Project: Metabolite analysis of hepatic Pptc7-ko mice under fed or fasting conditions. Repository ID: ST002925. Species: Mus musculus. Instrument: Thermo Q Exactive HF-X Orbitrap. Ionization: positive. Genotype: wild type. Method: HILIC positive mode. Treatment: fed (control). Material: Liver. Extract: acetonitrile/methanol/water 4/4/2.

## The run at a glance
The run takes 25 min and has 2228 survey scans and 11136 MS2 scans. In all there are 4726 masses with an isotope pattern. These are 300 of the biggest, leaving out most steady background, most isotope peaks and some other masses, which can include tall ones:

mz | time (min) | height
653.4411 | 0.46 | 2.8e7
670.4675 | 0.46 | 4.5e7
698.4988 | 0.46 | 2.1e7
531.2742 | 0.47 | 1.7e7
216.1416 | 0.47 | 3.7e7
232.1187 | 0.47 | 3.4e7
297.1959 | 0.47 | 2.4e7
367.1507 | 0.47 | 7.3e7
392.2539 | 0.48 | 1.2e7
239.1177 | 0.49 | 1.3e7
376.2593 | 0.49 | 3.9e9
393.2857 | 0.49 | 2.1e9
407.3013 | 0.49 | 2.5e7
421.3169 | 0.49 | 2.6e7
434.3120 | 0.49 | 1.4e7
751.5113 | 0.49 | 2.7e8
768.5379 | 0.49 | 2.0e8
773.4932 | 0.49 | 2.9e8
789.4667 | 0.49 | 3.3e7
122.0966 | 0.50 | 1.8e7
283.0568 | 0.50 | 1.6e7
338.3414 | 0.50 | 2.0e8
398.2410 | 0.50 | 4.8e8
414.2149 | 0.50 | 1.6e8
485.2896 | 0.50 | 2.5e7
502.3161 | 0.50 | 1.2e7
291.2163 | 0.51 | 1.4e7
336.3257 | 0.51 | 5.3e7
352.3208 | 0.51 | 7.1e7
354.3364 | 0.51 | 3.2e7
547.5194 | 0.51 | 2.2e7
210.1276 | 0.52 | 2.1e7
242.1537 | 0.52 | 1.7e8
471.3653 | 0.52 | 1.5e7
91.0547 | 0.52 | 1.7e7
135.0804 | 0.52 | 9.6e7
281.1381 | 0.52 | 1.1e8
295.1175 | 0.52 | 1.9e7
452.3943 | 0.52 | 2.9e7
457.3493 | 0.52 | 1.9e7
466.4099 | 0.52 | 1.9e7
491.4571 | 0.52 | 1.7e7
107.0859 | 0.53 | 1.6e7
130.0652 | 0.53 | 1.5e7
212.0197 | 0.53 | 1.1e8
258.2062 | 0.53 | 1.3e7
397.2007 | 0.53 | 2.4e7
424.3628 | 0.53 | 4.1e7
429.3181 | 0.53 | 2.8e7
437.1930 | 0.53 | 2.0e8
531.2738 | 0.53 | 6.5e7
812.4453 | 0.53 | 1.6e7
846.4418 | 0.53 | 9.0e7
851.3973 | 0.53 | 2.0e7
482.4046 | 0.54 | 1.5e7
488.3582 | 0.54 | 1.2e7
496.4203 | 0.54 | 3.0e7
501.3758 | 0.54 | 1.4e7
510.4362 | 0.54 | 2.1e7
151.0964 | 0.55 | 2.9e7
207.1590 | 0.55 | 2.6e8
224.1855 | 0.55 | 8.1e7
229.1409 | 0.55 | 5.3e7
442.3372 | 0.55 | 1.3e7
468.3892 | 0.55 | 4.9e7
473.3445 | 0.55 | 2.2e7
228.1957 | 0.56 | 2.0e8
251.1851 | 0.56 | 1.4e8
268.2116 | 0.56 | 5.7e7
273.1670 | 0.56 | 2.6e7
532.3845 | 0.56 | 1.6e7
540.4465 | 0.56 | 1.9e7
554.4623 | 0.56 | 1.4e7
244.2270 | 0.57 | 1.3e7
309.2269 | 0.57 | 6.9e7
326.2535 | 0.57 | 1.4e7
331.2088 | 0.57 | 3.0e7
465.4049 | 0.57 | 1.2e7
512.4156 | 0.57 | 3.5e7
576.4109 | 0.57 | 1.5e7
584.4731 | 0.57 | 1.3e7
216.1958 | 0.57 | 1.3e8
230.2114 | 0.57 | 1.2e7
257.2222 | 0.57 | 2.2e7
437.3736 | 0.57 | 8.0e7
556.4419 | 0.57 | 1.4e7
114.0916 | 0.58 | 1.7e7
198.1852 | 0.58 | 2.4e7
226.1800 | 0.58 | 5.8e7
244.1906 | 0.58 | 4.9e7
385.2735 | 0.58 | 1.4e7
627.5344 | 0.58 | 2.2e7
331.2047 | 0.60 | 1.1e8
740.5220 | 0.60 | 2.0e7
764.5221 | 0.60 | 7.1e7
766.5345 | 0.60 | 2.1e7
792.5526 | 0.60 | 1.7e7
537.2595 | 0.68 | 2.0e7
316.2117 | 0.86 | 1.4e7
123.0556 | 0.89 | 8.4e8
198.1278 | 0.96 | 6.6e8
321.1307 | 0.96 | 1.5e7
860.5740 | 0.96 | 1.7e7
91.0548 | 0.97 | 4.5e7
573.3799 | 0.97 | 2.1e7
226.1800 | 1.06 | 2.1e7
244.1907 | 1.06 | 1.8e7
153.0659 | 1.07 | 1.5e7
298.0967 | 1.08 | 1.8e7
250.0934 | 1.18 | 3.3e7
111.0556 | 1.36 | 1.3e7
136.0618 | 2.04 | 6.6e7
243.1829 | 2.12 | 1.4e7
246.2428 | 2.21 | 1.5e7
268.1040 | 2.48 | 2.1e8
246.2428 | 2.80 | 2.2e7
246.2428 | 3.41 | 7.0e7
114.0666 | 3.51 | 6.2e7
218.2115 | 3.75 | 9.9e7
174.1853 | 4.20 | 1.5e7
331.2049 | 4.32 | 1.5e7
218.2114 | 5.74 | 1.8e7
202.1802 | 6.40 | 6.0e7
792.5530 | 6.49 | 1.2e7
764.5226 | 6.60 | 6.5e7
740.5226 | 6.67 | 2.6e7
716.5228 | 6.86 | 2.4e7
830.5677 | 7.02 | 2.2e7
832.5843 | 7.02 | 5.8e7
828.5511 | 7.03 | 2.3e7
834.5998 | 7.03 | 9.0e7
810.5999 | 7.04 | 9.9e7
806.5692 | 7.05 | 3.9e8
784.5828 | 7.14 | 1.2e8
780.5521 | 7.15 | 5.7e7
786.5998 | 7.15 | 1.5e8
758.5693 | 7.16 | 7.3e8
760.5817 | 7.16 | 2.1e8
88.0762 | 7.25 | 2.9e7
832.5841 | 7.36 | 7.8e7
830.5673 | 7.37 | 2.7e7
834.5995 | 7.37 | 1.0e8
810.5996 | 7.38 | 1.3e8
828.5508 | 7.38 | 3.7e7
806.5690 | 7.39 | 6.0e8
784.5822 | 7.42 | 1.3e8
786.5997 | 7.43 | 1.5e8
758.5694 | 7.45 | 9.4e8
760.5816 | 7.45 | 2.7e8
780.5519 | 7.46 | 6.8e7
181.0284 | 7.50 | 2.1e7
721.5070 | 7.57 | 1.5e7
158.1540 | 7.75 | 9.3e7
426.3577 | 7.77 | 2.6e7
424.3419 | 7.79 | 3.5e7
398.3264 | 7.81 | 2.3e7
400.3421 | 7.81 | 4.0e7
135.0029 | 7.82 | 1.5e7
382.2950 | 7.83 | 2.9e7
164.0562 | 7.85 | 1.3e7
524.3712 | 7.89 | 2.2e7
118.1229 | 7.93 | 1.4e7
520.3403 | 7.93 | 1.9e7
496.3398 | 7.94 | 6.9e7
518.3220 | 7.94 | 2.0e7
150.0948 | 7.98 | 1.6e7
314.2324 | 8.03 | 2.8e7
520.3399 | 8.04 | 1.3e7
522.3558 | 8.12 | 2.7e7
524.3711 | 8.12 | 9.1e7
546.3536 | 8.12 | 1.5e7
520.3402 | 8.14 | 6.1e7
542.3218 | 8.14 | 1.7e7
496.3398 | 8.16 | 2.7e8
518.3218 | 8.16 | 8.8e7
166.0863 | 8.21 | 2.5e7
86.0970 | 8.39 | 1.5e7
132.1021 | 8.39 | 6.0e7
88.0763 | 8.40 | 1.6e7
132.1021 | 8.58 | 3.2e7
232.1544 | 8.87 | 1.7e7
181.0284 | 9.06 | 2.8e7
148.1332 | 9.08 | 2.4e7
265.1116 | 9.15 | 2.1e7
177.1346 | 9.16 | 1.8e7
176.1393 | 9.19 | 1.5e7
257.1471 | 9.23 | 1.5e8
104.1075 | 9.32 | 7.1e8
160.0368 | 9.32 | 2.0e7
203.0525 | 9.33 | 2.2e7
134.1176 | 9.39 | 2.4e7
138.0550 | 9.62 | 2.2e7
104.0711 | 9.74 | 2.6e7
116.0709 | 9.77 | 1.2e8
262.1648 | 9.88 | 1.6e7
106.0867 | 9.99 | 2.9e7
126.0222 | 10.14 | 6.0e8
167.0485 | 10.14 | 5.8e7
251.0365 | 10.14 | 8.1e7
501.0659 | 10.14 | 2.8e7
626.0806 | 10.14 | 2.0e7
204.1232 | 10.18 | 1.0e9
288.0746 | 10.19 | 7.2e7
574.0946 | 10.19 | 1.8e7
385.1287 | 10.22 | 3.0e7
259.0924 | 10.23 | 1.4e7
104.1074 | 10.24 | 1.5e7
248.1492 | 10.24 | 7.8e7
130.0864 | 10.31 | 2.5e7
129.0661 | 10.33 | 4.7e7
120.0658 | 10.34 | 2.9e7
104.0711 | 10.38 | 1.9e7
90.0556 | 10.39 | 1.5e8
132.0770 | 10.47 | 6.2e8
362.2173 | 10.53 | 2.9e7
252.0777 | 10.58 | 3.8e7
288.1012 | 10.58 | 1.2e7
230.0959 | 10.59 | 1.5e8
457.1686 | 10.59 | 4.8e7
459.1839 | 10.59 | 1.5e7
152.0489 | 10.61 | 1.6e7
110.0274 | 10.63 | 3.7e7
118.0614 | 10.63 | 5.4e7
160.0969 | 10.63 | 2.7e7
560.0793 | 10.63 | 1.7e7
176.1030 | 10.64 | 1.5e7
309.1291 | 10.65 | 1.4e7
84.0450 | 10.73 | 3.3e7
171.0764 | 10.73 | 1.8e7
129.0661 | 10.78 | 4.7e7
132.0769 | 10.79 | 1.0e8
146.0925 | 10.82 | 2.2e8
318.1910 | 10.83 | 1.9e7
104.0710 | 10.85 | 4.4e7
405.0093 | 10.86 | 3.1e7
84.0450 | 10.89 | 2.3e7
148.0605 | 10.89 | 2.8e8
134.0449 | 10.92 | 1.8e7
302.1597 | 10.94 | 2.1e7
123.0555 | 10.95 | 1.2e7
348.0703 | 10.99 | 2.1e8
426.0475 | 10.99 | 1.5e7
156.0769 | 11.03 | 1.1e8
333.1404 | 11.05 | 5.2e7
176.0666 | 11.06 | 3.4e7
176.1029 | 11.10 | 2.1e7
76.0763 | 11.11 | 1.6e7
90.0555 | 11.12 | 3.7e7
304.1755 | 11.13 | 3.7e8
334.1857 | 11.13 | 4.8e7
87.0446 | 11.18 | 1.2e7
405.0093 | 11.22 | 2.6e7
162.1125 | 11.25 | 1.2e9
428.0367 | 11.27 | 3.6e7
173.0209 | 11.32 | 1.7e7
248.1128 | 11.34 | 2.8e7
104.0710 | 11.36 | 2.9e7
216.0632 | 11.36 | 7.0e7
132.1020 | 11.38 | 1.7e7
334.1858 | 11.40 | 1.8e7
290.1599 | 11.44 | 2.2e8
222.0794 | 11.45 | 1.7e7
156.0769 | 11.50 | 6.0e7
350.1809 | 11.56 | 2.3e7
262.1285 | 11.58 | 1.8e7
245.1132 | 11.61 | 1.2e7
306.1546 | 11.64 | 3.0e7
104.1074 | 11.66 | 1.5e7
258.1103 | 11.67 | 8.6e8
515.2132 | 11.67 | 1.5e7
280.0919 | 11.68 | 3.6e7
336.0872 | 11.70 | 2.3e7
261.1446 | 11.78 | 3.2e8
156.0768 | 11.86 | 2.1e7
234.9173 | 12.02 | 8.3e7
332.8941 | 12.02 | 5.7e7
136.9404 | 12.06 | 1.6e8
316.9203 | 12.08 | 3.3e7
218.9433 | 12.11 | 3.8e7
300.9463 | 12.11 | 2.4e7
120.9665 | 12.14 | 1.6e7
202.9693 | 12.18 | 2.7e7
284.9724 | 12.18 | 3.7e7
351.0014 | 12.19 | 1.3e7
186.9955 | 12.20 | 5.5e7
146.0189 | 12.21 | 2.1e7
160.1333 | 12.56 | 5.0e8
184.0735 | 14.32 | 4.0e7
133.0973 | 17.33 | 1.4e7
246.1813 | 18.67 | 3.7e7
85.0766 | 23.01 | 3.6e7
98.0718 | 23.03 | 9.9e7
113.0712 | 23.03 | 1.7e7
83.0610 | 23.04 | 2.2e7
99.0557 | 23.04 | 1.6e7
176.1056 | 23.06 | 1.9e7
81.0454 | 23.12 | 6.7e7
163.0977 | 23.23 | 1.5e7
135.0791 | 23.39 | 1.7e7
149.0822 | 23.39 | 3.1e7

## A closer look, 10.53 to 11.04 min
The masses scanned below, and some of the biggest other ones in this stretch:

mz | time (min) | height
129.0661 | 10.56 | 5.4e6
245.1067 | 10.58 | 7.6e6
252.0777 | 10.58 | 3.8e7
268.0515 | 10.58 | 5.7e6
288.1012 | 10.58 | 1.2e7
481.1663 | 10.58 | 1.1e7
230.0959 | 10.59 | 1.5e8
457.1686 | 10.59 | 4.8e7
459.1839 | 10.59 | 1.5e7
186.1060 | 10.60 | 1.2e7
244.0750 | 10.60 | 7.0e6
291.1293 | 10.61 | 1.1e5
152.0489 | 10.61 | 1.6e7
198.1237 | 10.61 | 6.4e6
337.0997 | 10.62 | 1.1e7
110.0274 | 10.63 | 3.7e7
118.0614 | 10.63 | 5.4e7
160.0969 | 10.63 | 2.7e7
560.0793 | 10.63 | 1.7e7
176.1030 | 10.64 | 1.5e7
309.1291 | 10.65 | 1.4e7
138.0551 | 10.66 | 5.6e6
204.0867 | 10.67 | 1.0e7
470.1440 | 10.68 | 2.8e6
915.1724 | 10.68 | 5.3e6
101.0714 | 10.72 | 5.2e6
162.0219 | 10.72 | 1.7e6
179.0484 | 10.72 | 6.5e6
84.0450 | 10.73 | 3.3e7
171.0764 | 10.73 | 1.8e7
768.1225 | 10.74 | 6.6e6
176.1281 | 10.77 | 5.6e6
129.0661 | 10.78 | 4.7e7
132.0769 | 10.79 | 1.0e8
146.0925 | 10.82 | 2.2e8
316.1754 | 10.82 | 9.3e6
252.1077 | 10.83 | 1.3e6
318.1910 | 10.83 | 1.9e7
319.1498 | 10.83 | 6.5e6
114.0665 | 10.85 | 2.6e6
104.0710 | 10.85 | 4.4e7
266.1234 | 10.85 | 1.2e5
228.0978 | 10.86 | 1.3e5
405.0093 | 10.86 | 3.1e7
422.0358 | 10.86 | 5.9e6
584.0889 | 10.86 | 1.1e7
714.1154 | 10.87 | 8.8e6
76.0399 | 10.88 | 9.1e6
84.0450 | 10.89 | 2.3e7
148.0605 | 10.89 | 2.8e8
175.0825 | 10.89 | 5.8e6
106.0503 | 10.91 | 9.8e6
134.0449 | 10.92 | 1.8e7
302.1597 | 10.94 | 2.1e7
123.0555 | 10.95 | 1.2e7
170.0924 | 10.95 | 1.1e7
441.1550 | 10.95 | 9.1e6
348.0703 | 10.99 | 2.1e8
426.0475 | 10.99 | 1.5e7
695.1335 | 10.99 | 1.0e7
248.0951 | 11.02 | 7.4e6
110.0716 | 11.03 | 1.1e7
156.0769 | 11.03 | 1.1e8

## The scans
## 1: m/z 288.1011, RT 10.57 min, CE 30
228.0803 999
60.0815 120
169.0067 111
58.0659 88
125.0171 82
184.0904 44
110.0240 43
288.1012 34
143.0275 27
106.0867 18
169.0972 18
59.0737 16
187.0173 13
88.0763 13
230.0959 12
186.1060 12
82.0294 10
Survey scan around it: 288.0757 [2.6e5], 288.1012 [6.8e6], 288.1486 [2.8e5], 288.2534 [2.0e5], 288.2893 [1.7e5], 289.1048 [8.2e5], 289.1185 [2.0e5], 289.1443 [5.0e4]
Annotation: Best ion formula, uncertain: C11H18N3O4S+. (p = 0.79).
Peak assignments:
  58.0659 C3H8N+
  60.0815 C3H10N+
  110.0240 C5H4NO2+
  125.0171 C5H5N2S+
  169.0067 C6H5N2O2S+
  184.0904 C8H14N3S+
  228.0803 C9H14N3O2S+ (loss of C2H4O2)
  288.1012 precursor

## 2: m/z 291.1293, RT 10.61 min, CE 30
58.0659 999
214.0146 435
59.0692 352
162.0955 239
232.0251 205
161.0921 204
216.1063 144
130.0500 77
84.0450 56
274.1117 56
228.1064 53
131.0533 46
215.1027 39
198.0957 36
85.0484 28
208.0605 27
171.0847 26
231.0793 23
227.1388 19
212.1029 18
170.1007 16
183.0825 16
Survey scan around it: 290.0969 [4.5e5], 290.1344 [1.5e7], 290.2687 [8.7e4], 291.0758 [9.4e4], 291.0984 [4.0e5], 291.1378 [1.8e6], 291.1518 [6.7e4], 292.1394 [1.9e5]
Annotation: Low-mass fragments fit 130.0500 C5H8NO3+, 84.0450 C4H6NO+. The spectrum may be mixed.

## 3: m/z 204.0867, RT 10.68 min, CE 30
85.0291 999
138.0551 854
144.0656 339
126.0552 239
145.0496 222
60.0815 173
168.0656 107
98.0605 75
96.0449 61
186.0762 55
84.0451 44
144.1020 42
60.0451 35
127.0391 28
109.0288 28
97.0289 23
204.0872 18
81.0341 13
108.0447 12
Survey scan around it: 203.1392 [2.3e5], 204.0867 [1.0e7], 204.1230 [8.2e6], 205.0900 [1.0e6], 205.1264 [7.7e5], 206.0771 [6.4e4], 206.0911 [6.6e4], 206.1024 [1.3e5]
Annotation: Composition C8H14NO5+; not identified further. (p = 1.00). Class: Organooxygen compounds. Possibly formed in the source.
Peak assignments:
  60.0815 C3H10N+
  84.0451 C4H6NO+
  85.0291 C4H5O2+
  96.0449 C5H6NO+
  98.0605 C5H8NO+
  126.0552 C6H8NO2+ (loss of C2H6O3)
  138.0551 C7H8NO2+
  144.0656 C6H10NO3+ (loss of C2H4O2)
  145.0496 C6H9O4+ (loss of C2H5NO)
  168.0656 C8H10NO3+ (loss of 2 H2O)
  186.0762 C8H12NO4+ (loss of H2O)
  204.0872 precursor

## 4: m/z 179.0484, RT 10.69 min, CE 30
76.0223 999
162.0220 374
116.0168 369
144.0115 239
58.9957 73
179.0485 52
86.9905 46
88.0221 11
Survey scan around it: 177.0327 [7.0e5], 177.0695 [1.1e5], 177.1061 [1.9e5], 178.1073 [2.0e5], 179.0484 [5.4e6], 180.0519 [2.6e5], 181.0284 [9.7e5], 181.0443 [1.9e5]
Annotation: Level 2: Cys-gly | C5H10N2O3S | [M+H]+ | NC(CS)C(O)=NCC(=O)O A positional isomer or stereoisomer could give the same spectrum.
Peak assignments:
  58.9957 C2H3S+
  76.0223 C2H6NS+
  86.9905 C3H3OS+ (loss of C2H8N2O2)
  116.0168 C4H6NOS+ (loss of CH5NO2)
  144.0115 C5H6NO2S+ (loss of H2O + NH3)
  162.0220 C5H8NO3S+ (loss of NH3)
  179.0485 precursor

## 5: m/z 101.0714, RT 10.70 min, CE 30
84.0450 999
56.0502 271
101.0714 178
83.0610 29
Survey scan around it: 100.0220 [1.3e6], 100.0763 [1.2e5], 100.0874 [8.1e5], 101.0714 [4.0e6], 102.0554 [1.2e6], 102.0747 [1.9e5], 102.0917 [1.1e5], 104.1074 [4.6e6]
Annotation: Composition C4H9N2O+; not identified further. (p = 1.00).
Peak assignments:
  56.0502 C3H6N+ (loss of CH3NO)
  84.0450 C4H6NO+ (loss of NH3)
  101.0714 precursor

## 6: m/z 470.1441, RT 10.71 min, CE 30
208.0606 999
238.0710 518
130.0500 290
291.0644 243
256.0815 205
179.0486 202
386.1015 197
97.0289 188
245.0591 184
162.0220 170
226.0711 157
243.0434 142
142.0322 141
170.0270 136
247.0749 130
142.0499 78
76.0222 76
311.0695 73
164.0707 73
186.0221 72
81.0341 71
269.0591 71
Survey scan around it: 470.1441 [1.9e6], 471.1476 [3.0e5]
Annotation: Likely formula C16H27N3O11S ([M+H]+, ion C16H28N3O11S+). (p = 0.92).
Candidates for C16H27N3O11S [M+H]+, with the chance of each:
  O=C(O)CNC(=O)C(CS)NC(=O)CCC(NCC(=O)C(O)C(O)C(O)CO)C(=O)O (in silico) (7%)
  O=CC(NC(CCC(=O)NC(CS)C(=O)NCC(=O)O)C(=O)O)C(O)C(O)C(O)CO (in silico) (6%)
  none of these (87%)
Peak assignments:
  76.0222 C2H6NS+
  81.0341 C5H5O+
  97.0289 C5H5O2+
  130.0500 C5H8NO3+
  142.0322 C6H8NOS+
  142.0499 C6H8NO3+
  164.0707 C9H10NO2+
  170.0270 C7H8NO2S+
  208.0606 C10H10NO4+
  226.0711 C10H12NO5+
  238.0710 C11H12NO5+

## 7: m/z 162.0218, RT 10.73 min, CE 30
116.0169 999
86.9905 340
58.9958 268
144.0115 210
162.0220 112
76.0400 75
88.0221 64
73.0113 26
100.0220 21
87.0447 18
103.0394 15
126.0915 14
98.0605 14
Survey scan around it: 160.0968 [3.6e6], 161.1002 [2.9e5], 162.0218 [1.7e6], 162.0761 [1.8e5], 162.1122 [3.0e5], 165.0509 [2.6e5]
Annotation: Appears at about the same time as scan 4, and the two masses fit one molecule, C5H10N2O3S, as [M+H]+ there and [M+H-NH3]+ here. That would make the ion C5H8NO3S+.
Peak assignments:
  58.9958 C2H3S+
  76.0400 C2H6NO2+ (loss of C3H2OS)
  86.9905 C3H3OS+ (loss of C2H5NO2)
  88.0221 C3H6NS+ (loss of C2H2O3)
  116.0169 C4H6NOS+ (loss of CH2O2)
  144.0115 C5H6NO2S+ (loss of H2O)
  162.0220 precursor

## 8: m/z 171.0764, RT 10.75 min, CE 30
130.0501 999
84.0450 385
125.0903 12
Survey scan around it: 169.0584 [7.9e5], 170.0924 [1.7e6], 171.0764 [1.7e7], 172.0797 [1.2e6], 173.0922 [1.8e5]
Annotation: Composition C7H11N2O3+; not identified further. (p = 0.99).
Peak assignments:
  84.0450 C4H6NO+ (loss of C3H5NO2)
  130.0501 C5H8NO3+ (loss of C2H3N)

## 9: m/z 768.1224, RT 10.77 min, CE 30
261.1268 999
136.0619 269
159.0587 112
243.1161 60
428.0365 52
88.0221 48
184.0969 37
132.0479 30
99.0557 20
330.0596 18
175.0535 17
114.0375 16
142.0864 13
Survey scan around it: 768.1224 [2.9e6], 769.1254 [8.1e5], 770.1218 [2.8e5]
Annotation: Neutral formula C21H36N7O16P3S ([M+H]+); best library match Coenzyme a, SMILES OC1C(OP(=O)(O)O)C(COP(=O)(O)OP(=O)(O)OCC(C)(C)C(O)C(=O)NCCC(=O)NCCS)OC1n1cnc2c(N)ncnc21. Regioisomers cannot be ruled out by MS2.
Peak assignments:
  88.0221 C3H6NS+
  99.0557 C4H7N2O+
  114.0375 C5H8NS+
  132.0479 C5H10NOS+ from *CCC(=O)NCCS
  159.0587 C6H11N2OS+

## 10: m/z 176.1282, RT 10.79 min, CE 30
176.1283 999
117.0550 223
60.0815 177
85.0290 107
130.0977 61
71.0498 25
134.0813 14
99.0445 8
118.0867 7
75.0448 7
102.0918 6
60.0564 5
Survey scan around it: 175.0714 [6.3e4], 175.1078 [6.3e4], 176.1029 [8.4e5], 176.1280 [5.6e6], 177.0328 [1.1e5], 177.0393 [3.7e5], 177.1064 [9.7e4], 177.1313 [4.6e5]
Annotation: Composition C8H18NO3+; not identified further. (p = 1.00).
Peak assignments:
  60.0815 C3H10N+
  71.0498 C4H7O+
  85.0290 C4H5O2+
  117.0550 C5H9O3+ (loss of C3H9N)
  134.0813 C5H12NO3+ (loss of C3H6)
  176.1283 precursor

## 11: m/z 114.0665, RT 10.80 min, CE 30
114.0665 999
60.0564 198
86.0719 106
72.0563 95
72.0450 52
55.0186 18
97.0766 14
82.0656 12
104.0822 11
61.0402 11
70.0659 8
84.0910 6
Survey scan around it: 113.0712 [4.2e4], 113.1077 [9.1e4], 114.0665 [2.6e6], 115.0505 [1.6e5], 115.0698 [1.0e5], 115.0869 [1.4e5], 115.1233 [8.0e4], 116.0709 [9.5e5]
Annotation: Composition C4H8N3O+; not identified further. (p = 1.00).
Peak assignments:
  55.0186 C3H3O+ (loss of CH5N3)
  72.0450 C3H6NO+ (loss of CH2N2)
  86.0719 C3H8N3+ (loss of CO)
  114.0665 precursor

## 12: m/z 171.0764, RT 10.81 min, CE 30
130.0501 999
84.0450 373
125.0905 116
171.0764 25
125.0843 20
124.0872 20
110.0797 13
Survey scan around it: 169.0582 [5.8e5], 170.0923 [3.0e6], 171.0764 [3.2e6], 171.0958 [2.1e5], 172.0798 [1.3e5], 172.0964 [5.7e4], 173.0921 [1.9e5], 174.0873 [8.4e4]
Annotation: Composition C7H11N2O3+; not identified further. (p = 0.99).
Peak assignments:
  84.0450 C4H6NO+ (loss of C3H5NO2)
  130.0501 C5H8NO3+ (loss of C2H3N)
  171.0764 precursor

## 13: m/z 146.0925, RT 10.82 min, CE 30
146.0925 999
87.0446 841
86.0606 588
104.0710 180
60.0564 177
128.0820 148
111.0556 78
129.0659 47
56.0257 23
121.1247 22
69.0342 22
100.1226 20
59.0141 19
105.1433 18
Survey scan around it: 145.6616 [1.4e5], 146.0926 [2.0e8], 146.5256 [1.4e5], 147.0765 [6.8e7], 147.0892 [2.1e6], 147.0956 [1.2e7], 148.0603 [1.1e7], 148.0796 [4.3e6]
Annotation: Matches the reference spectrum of 4-guanidinobutanoic acid. Formula C5H11N3O2, ion [M+H]+, structure N=C(N)NCCCC(=O)O.
Peak assignments:
  69.0342 C4H5O+ (loss of CH7N3O)
  86.0606 C4H8NO+ (loss of CH4N2O)
  87.0446 C4H7O2+ from *CCCC(=O)O
  104.0710 C4H10NO2+ (loss of CH2N2)
  111.0556 C5H7N2O+ (loss of H2O + NH3)
  128.0820 C5H10N3O+ (loss of H2O)
  129.0659 C5H9N2O2+ (loss of NH3)
  146.0925 precursor

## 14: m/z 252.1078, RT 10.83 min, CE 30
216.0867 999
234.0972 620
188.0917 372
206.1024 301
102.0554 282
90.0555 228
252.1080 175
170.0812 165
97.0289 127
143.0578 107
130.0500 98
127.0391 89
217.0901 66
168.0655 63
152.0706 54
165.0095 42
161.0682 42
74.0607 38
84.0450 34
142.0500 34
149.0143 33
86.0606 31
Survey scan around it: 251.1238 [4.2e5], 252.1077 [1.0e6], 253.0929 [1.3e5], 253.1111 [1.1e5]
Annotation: Likely formula C9H17NO7 ([M+H]+, ion C9H18NO7+). (p = 0.97).
Candidates for C9H17NO7 [M+H]+, with the chance of each:
  N-(1-Deoxy-1-fructosyl)alanine, CC(NCC1(O)OC(CO)C(O)C1O)C(=O)O (17%)
  N-(1-deoxy-fructopyranos-1-yl)-alanine betaine, CC(NCC1(O)OCC(O)C(O)C1O)C(=O)O (11%)
  CC(NCC(=O)C(O)C(O)C(O)CO)C(=O)O (6%)
  CC(NC(C=O)C(O)C(O)C(O)CO)C(=O)O (4%)
  CC(NC1(CO)OCC(O)C(O)C1O)C(=O)O (4%)
  none of these (58%)
Peak assignments:
  90.0555 C3H8NO2+
  97.0289 C5H5O2+
  102.0554 C4H8NO2+
  127.0391 C6H7O3+
  130.0500 C5H8NO3+
  152.0706 C8H10NO2+
  168.0655 C8H10NO3+
  170.0812 C8H12NO3+
  188.0917 C8H14NO4+ (loss of CH2O2 + H2O)
  206.1024 C8H16NO5+ (loss of CH2O2)
  216.0867 C9H14NO5+ (loss of 2 H2O)
  234.0972 C9H16NO6+ (loss of H2O)
  252.1080 precursor

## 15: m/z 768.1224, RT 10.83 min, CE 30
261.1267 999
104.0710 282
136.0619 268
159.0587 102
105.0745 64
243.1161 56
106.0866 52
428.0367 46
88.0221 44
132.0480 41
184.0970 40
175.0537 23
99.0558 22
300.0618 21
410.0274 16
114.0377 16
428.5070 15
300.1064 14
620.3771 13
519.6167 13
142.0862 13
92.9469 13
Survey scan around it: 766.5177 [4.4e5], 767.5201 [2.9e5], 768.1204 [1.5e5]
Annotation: [M+H]+ of C21H36N7O16P3S. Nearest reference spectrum Coenzyme a, CC(C)(COP(=O)(O)OP(=O)(O)OCC1OC(n2cnc3c(N)ncnc32)C(O)C1OP(=O)(O)O)C(O)C(=O)NCCC(=O)NCCS; the fit is partial, so an isomer is as likely.
Peak assignments:
  88.0221 C3H6NS+
  99.0558 C4H7N2O+
  114.0377 C5H8NS+
  132.0480 C5H10NOS+
  159.0587 C6H11N2OS+
  175.0537 C6H11N2O2S+

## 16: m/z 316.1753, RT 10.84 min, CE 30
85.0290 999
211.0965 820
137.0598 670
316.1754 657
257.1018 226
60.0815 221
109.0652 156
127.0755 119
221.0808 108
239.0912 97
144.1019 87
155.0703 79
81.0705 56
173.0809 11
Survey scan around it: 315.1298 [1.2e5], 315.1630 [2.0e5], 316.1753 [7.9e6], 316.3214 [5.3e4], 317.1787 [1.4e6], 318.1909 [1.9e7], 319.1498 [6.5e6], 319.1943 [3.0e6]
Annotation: Fragments are those of a acylcarnitine. Mass fits CAR 8:2;O2, C15H25NO6, as [M+H]+.
Peak assignments:
  60.0815 C3H10N+
  81.0705 C6H9+
  85.0290 C4H5O2+
  109.0652 C7H9O+
  127.0755 C7H11O2+
  137.0598 C8H9O2+
  144.1019 C7H14NO2+
  155.0703 C8H11O3+
  211.0965 C11H15O4+
  221.0808 C12H13O4+
  316.1754 precursor

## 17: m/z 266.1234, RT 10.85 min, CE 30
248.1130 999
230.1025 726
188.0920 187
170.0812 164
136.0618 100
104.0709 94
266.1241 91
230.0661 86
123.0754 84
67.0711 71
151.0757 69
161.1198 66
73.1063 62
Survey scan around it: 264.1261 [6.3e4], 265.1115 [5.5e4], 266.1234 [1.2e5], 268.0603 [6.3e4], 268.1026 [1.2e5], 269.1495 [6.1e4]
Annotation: Likely formula C10H19NO7 ([M+H]+, ion C10H20NO7+). (p = 0.98).
Candidates for C10H19NO7 [M+H]+, with the chance of each:
  CCC(NC(C=O)C(O)C(O)C(O)CO)C(=O)O (13%)
  O=CC(NCCCC(=O)O)C(O)C(O)C(O)CO (in silico) (7%)
  CC(CC(=O)O)NC(C=O)C(O)C(O)C(O)CO (in silico) (5%)
  none of these (75%)
Peak assignments:
  104.0709 C4H10NO2+
  136.0618 C4H10NO4+
  151.0757 C9H11O2+
  170.0812 C8H12NO3+
  188.0920 C8H14NO4+ (loss of C2H6O3)
  230.1025 C10H16NO5+ (loss of 2 H2O)
  248.1130 C10H18NO6+ (loss of H2O)
  266.1241 precursor

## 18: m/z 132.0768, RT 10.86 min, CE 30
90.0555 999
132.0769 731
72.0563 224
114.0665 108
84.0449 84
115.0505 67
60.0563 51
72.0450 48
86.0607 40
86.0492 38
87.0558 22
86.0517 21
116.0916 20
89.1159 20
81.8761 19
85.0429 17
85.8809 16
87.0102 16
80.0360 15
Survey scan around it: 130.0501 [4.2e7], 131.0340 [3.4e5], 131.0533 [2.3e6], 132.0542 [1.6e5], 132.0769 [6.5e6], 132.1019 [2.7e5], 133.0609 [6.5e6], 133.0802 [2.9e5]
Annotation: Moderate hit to Creatine, CN(CC(=O)O)C(=N)N; C4H9N3O2 as [M+H]+. The formula is firmer than the structure. The isomer 3-Guanidinopropionic acid (N=C(N)NCCC(=O)O) fits about as well.
Peak assignments:
  87.0558 C3H7N2O+ (loss of CH3NO)
  90.0555 C3H8NO2+ (loss of CH2N2)
  114.0665 C4H8N3O+ (loss of H2O)
  115.0505 C4H7N2O2+ (loss of NH3)
  132.0769 precursor

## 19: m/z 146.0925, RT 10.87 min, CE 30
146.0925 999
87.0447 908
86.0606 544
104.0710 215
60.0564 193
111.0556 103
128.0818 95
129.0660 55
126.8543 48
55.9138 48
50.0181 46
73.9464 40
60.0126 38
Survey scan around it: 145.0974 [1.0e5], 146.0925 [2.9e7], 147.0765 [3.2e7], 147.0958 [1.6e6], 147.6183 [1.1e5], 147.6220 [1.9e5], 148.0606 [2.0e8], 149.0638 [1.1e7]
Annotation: [M+H]+ of 4-guanidinobutanoic acid (C5H11N3O2); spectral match. N=C(N)NCCCC(=O)O.
Peak assignments:
  86.0606 C4H8NO+ (loss of CH4N2O)
  87.0447 C4H7O2+ from *CCCC(=O)O
  104.0710 C4H10NO2+ (loss of CH2N2)
  111.0556 C5H7N2O+ (loss of H2O + NH3)
  128.0818 C5H10N3O+ (loss of H2O)
  129.0660 C5H9N2O2+ (loss of NH3)
  146.0925 precursor

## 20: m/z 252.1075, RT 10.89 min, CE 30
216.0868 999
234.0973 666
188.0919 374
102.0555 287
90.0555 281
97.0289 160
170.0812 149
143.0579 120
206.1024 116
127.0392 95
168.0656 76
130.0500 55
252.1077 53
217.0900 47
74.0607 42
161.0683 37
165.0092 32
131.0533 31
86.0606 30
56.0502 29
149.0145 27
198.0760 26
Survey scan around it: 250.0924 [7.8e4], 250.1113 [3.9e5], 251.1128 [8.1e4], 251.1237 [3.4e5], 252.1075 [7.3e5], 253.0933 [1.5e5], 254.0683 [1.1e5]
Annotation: Likely formula C9H17NO7 ([M+H]+, ion C9H18NO7+). (p = 0.98).
Candidates for C9H17NO7 [M+H]+, with the chance of each:
  CC(NC(C=O)C(O)C(O)C(O)CO)C(=O)O (31%)
  N-(1-deoxy-fructopyranos-1-yl)-alanine betaine, CC(NCC1(O)OCC(O)C(O)C1O)C(=O)O (11%)
  N-(1-Deoxy-1-fructosyl)alanine, CC(NCC1(O)OC(CO)C(O)C1O)C(=O)O (11%)
  none of these (47%)
Peak assignments:
  74.0607 C3H8NO+
  90.0555 C3H8NO2+
  97.0289 C5H5O2+
  102.0555 C4H8NO2+
  127.0392 C6H7O3+
  130.0500 C5H8NO3+
  168.0656 C8H10NO3+
  170.0812 C8H12NO3+
  188.0919 C8H14NO4+ (loss of CH2O2 + H2O)
  206.1024 C8H16NO5+ (loss of CH2O2)
  216.0868 C9H14NO5+ (loss of 2 H2O)
  234.0973 C9H16NO6+ (loss of H2O)
  252.1077 precursor

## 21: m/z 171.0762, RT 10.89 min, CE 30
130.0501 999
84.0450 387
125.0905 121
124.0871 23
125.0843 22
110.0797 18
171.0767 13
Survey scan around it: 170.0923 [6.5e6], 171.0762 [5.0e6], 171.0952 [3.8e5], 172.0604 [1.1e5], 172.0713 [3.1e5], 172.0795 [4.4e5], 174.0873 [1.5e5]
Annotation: Composition C7H11N2O3+; not identified further. (p = 0.99).
Peak assignments:
  84.0450 C4H6NO+ (loss of C3H5NO2)
  130.0501 C5H8NO3+ (loss of C2H3N)
  171.0767 precursor

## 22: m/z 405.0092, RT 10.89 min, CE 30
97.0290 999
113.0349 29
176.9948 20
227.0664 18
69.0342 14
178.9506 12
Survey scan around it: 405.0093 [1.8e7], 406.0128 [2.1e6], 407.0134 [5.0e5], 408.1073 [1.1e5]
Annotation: Uridine 5'-diphosphate, C9H14N2O12P2, [M+H]+, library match (level 2). SMILES O=c1ccn(C2OC(COP(=O)(O)OP(=O)(O)O)C(O)C2O)c(=O)[nH]1 A positional isomer or stereoisomer could give the same spectrum.
Peak assignments:
  69.0342 C4H5O+
  97.0290 C5H5O2+
  113.0349 C4H5N2O2+ from *n1ccc(=O)[nH]c1=O
  176.9948 C5H6O5P+

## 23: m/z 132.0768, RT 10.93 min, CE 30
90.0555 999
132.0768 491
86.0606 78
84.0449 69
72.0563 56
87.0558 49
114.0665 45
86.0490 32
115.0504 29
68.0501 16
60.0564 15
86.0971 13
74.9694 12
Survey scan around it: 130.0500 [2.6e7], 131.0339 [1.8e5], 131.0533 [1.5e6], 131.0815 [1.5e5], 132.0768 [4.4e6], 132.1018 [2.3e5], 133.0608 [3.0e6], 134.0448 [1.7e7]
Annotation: Level 2: Creatine | C4H9N3O2 | [M+H]+ | CN(CC(=O)O)C(=N)N Isomers are not excluded.
Peak assignments:
  87.0558 C3H7N2O+ (loss of CH3NO)
  90.0555 C3H8NO2+ (loss of CH2N2)
  114.0665 C4H8N3O+ (loss of H2O)
  115.0504 C4H7N2O2+ (loss of NH3)
  132.0768 precursor

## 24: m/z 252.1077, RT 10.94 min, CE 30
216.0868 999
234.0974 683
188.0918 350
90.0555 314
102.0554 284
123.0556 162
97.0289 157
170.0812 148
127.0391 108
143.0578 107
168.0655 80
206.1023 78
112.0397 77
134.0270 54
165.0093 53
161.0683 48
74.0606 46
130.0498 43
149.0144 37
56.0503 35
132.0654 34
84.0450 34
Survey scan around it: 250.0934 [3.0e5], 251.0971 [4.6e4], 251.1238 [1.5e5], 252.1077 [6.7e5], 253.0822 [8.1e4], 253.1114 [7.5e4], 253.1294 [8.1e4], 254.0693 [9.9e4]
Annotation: Likely formula C9H17NO7 ([M+H]+, ion C9H18NO7+). (p = 0.98).
Candidates for C9H17NO7 [M+H]+, with the chance of each:
  N-(1-Deoxy-1-fructosyl)alanine, CC(NCC1(O)OC(CO)C(O)C1O)C(=O)O (17%)
  N-(1-deoxy-fructopyranos-1-yl)-alanine betaine, CC(NCC1(O)OCC(O)C(O)C1O)C(=O)O (11%)
  CC(NCC(=O)C(O)C(O)C(O)CO)C(=O)O (6%)
  CC(NC(C=O)C(O)C(O)C(O)CO)C(=O)O (4%)
  CC(NC1(CO)OCC(O)C(O)C1O)C(=O)O (4%)
  none of these (58%)
Peak assignments:
  74.0606 C3H8NO+
  90.0555 C3H8NO2+
  97.0289 C5H5O2+
  102.0554 C4H8NO2+
  112.0397 C5H6NO2+
  127.0391 C6H7O3+
  130.0498 C5H8NO3+
  168.0655 C8H10NO3+
  170.0812 C8H12NO3+
  188.0918 C8H14NO4+ (loss of CH2O2 + H2O)
  206.1023 C8H16NO5+ (loss of CH2O2)
  216.0868 C9H14NO5+ (loss of 2 H2O)
  234.0974 C9H16NO6+ (loss of H2O)

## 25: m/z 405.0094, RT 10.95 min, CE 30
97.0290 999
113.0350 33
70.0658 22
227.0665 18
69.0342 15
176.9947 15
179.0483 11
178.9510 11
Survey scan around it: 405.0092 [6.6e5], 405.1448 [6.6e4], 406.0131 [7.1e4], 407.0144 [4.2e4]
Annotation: Putatively Uridine 5'-diphosphate (C9H14N2O12P2, [M+H]+): O=c1ccn(C2OC(COP(=O)(O)OP(=O)(O)O)C(O)C2O)c(=O)[nH]1 Stereochemistry is not determined.
Peak assignments:
  69.0342 C4H5O+
  97.0290 C5H5O2+
  113.0350 C4H5N2O2+ from *n1ccc(=O)[nH]c1=O
  176.9947 C5H6O5P+

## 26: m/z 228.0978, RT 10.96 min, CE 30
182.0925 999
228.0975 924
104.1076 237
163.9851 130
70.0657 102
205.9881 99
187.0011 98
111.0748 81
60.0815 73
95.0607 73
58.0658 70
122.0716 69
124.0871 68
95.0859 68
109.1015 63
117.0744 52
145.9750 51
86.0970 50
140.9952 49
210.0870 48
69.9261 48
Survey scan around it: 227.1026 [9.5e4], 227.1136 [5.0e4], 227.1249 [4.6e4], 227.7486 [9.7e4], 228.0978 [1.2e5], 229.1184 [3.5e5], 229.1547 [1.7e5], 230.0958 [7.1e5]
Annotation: Likely formula C9H13N3O4 ([M+H]+, ion C9H14N3O4+). (p = 0.97).
Candidates for C9H13N3O4 [M+H]+, with the chance of each:
  O=C(O)CC(NCCc1c[nH]cn1)C(=O)O (31%)
  O=C(O)CCNC(Cc1cnc[nH]1)C(=O)O (in silico) (8%)
  COCC(=O)NC(Cc1cnc[nH]1)C(=O)O (4%)
  none of these (57%)
Peak assignments:
  58.0658 C3H8N+
  60.0815 C3H10N+
  70.0657 C4H8N+
  86.0970 C5H12N+
  95.0607 C5H7N2+
  95.0859 C7H11+
  109.1015 C8H13+
  122.0716 C6H8N3+
  124.0871 C6H10N3+
  182.0925 C8H12N3O2+ (loss of CH2O2)
  228.0975 precursor

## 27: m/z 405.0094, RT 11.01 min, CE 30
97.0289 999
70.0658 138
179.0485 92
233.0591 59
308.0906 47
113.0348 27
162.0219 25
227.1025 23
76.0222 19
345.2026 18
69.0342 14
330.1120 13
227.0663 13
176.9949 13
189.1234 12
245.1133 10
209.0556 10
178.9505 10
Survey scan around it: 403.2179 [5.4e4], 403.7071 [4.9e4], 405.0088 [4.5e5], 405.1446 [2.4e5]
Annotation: Uridine 5'-diphosphate, O=c1ccn(C2OC(COP(=O)(O)OP(=O)(O)O)C(O)C2O)c(=O)[nH]1 or a close isomer (C9H14N2O12P2, [M+H]+). (p = 0.93).
Peak assignments:
  70.0658 C4H8N+
  97.0289 C5H5O2+

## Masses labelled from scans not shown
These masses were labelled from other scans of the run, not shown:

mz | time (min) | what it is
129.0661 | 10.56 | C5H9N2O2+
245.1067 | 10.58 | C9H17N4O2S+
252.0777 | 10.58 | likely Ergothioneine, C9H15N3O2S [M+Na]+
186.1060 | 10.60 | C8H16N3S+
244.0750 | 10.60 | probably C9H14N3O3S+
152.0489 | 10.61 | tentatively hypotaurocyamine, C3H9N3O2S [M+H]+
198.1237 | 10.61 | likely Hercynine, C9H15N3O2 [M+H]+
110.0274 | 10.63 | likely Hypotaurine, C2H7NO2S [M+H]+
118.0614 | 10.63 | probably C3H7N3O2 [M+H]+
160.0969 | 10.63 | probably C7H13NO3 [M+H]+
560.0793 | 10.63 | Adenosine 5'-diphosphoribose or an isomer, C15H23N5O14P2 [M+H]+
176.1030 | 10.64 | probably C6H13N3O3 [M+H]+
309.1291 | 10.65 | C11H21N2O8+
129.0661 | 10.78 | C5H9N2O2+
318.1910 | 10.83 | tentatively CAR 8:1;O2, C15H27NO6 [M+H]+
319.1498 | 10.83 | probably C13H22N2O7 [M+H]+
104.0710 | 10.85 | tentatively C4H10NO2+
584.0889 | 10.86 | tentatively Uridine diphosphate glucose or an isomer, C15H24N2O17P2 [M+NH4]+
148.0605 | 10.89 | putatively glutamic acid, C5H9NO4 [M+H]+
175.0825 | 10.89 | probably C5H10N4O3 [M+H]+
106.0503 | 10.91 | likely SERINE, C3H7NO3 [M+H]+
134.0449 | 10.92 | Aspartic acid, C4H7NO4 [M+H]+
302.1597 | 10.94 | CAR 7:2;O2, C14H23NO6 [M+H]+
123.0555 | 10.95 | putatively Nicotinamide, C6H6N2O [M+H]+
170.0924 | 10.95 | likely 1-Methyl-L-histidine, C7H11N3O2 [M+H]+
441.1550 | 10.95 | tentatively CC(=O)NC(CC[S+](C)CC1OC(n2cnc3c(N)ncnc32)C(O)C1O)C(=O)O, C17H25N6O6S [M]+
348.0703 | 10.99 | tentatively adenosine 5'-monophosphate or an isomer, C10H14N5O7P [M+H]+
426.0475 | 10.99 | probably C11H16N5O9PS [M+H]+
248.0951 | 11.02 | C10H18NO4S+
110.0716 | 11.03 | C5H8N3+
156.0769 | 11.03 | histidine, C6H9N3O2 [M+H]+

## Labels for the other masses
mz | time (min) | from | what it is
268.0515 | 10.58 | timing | probably [M+K]+ of the molecule that gives 252.0777 (likely Ergothioneine)
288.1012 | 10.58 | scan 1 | tentatively C11H18N3O4S+
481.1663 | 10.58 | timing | probably [2M+Na]+ of the molecule that gives 252.0777 (likely Ergothioneine)
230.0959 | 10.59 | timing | probably [M+H]+ of the molecule that gives 252.0777 (likely Ergothioneine)
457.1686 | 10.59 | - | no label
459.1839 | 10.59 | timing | probably [2M+H]+ of the molecule that gives 252.0777 (likely Ergothioneine)
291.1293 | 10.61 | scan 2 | no label
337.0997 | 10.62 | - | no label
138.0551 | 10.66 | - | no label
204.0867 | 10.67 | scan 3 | C8H14NO5+
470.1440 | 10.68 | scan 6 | probably C16H27N3O11S [M+H]+
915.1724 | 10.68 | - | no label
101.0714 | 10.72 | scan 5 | C4H9N2O+
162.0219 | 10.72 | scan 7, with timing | probably [M+H-NH3]+ of the molecule that gives 179.0484 (putatively Cys-gly)
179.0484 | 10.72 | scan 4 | putatively Cys-gly, C5H10N2O3S [M+H]+
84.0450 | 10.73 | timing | probably an in-source fragment of the molecule that gives 171.0764 (C7H11N2O3+)
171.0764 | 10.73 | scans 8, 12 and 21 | C7H11N2O3+
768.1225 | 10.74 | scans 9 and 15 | putatively Coenzyme a, C21H36N7O16P3S [M+H]+
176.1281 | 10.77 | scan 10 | C8H18NO3+
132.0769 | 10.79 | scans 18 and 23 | putatively Creatine, C4H9N3O2 [M+H]+
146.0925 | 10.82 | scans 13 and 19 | putatively 4-guanidinobutanoic acid, C5H11N3O2 [M+H]+
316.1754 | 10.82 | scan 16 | CAR 8:2;O2, C15H25NO6 [M+H]+
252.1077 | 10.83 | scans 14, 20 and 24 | probably C9H17NO7 [M+H]+
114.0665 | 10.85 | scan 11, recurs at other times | C4H8N3O+ (perhaps background, or a peak's tail)
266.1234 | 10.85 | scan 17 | probably C10H19NO7 [M+H]+
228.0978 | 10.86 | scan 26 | probably C9H13N3O4 [M+H]+
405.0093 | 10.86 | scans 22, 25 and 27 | putatively Uridine 5'-diphosphate, C9H14N2O12P2 [M+H]+
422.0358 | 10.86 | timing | probably [M+NH4]+ of the molecule that gives 405.0093 (putatively Uridine 5'-diphosphate)
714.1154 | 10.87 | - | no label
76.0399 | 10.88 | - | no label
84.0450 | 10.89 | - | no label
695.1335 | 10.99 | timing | probably [2M+H]+ of the molecule that gives 348.0703 (tentatively adenosine 5'-monophosphate or an isomer)

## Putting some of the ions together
- At 10.58 min, 5 masses probably come from one molecule, likely Ergothioneine (C9H15N3O2S): 252.0777 [M+Na]+, 230.0959 [M+H]+, 268.0515 [M+K]+, 459.1839 [2M+H]+ and 481.1663 [2M+Na]+.
- At 10.72 min, 2 masses probably come from one molecule, putatively Cys-gly (C5H10N2O3S): 179.0484 [M+H]+ and 162.0219 [M+H-NH3]+.
- At 10.86 min, 2 masses probably come from one molecule, putatively Uridine 5'-diphosphate (C9H14N2O12P2): 405.0093 [M+H]+ and 422.0358 [M+NH4]+.
- At 10.99 min, 2 masses probably come from one molecule, tentatively adenosine 5'-monophosphate or an isomer (C10H14N5O7P): 348.0703 [M+H]+ and 695.1335 [2M+H]+.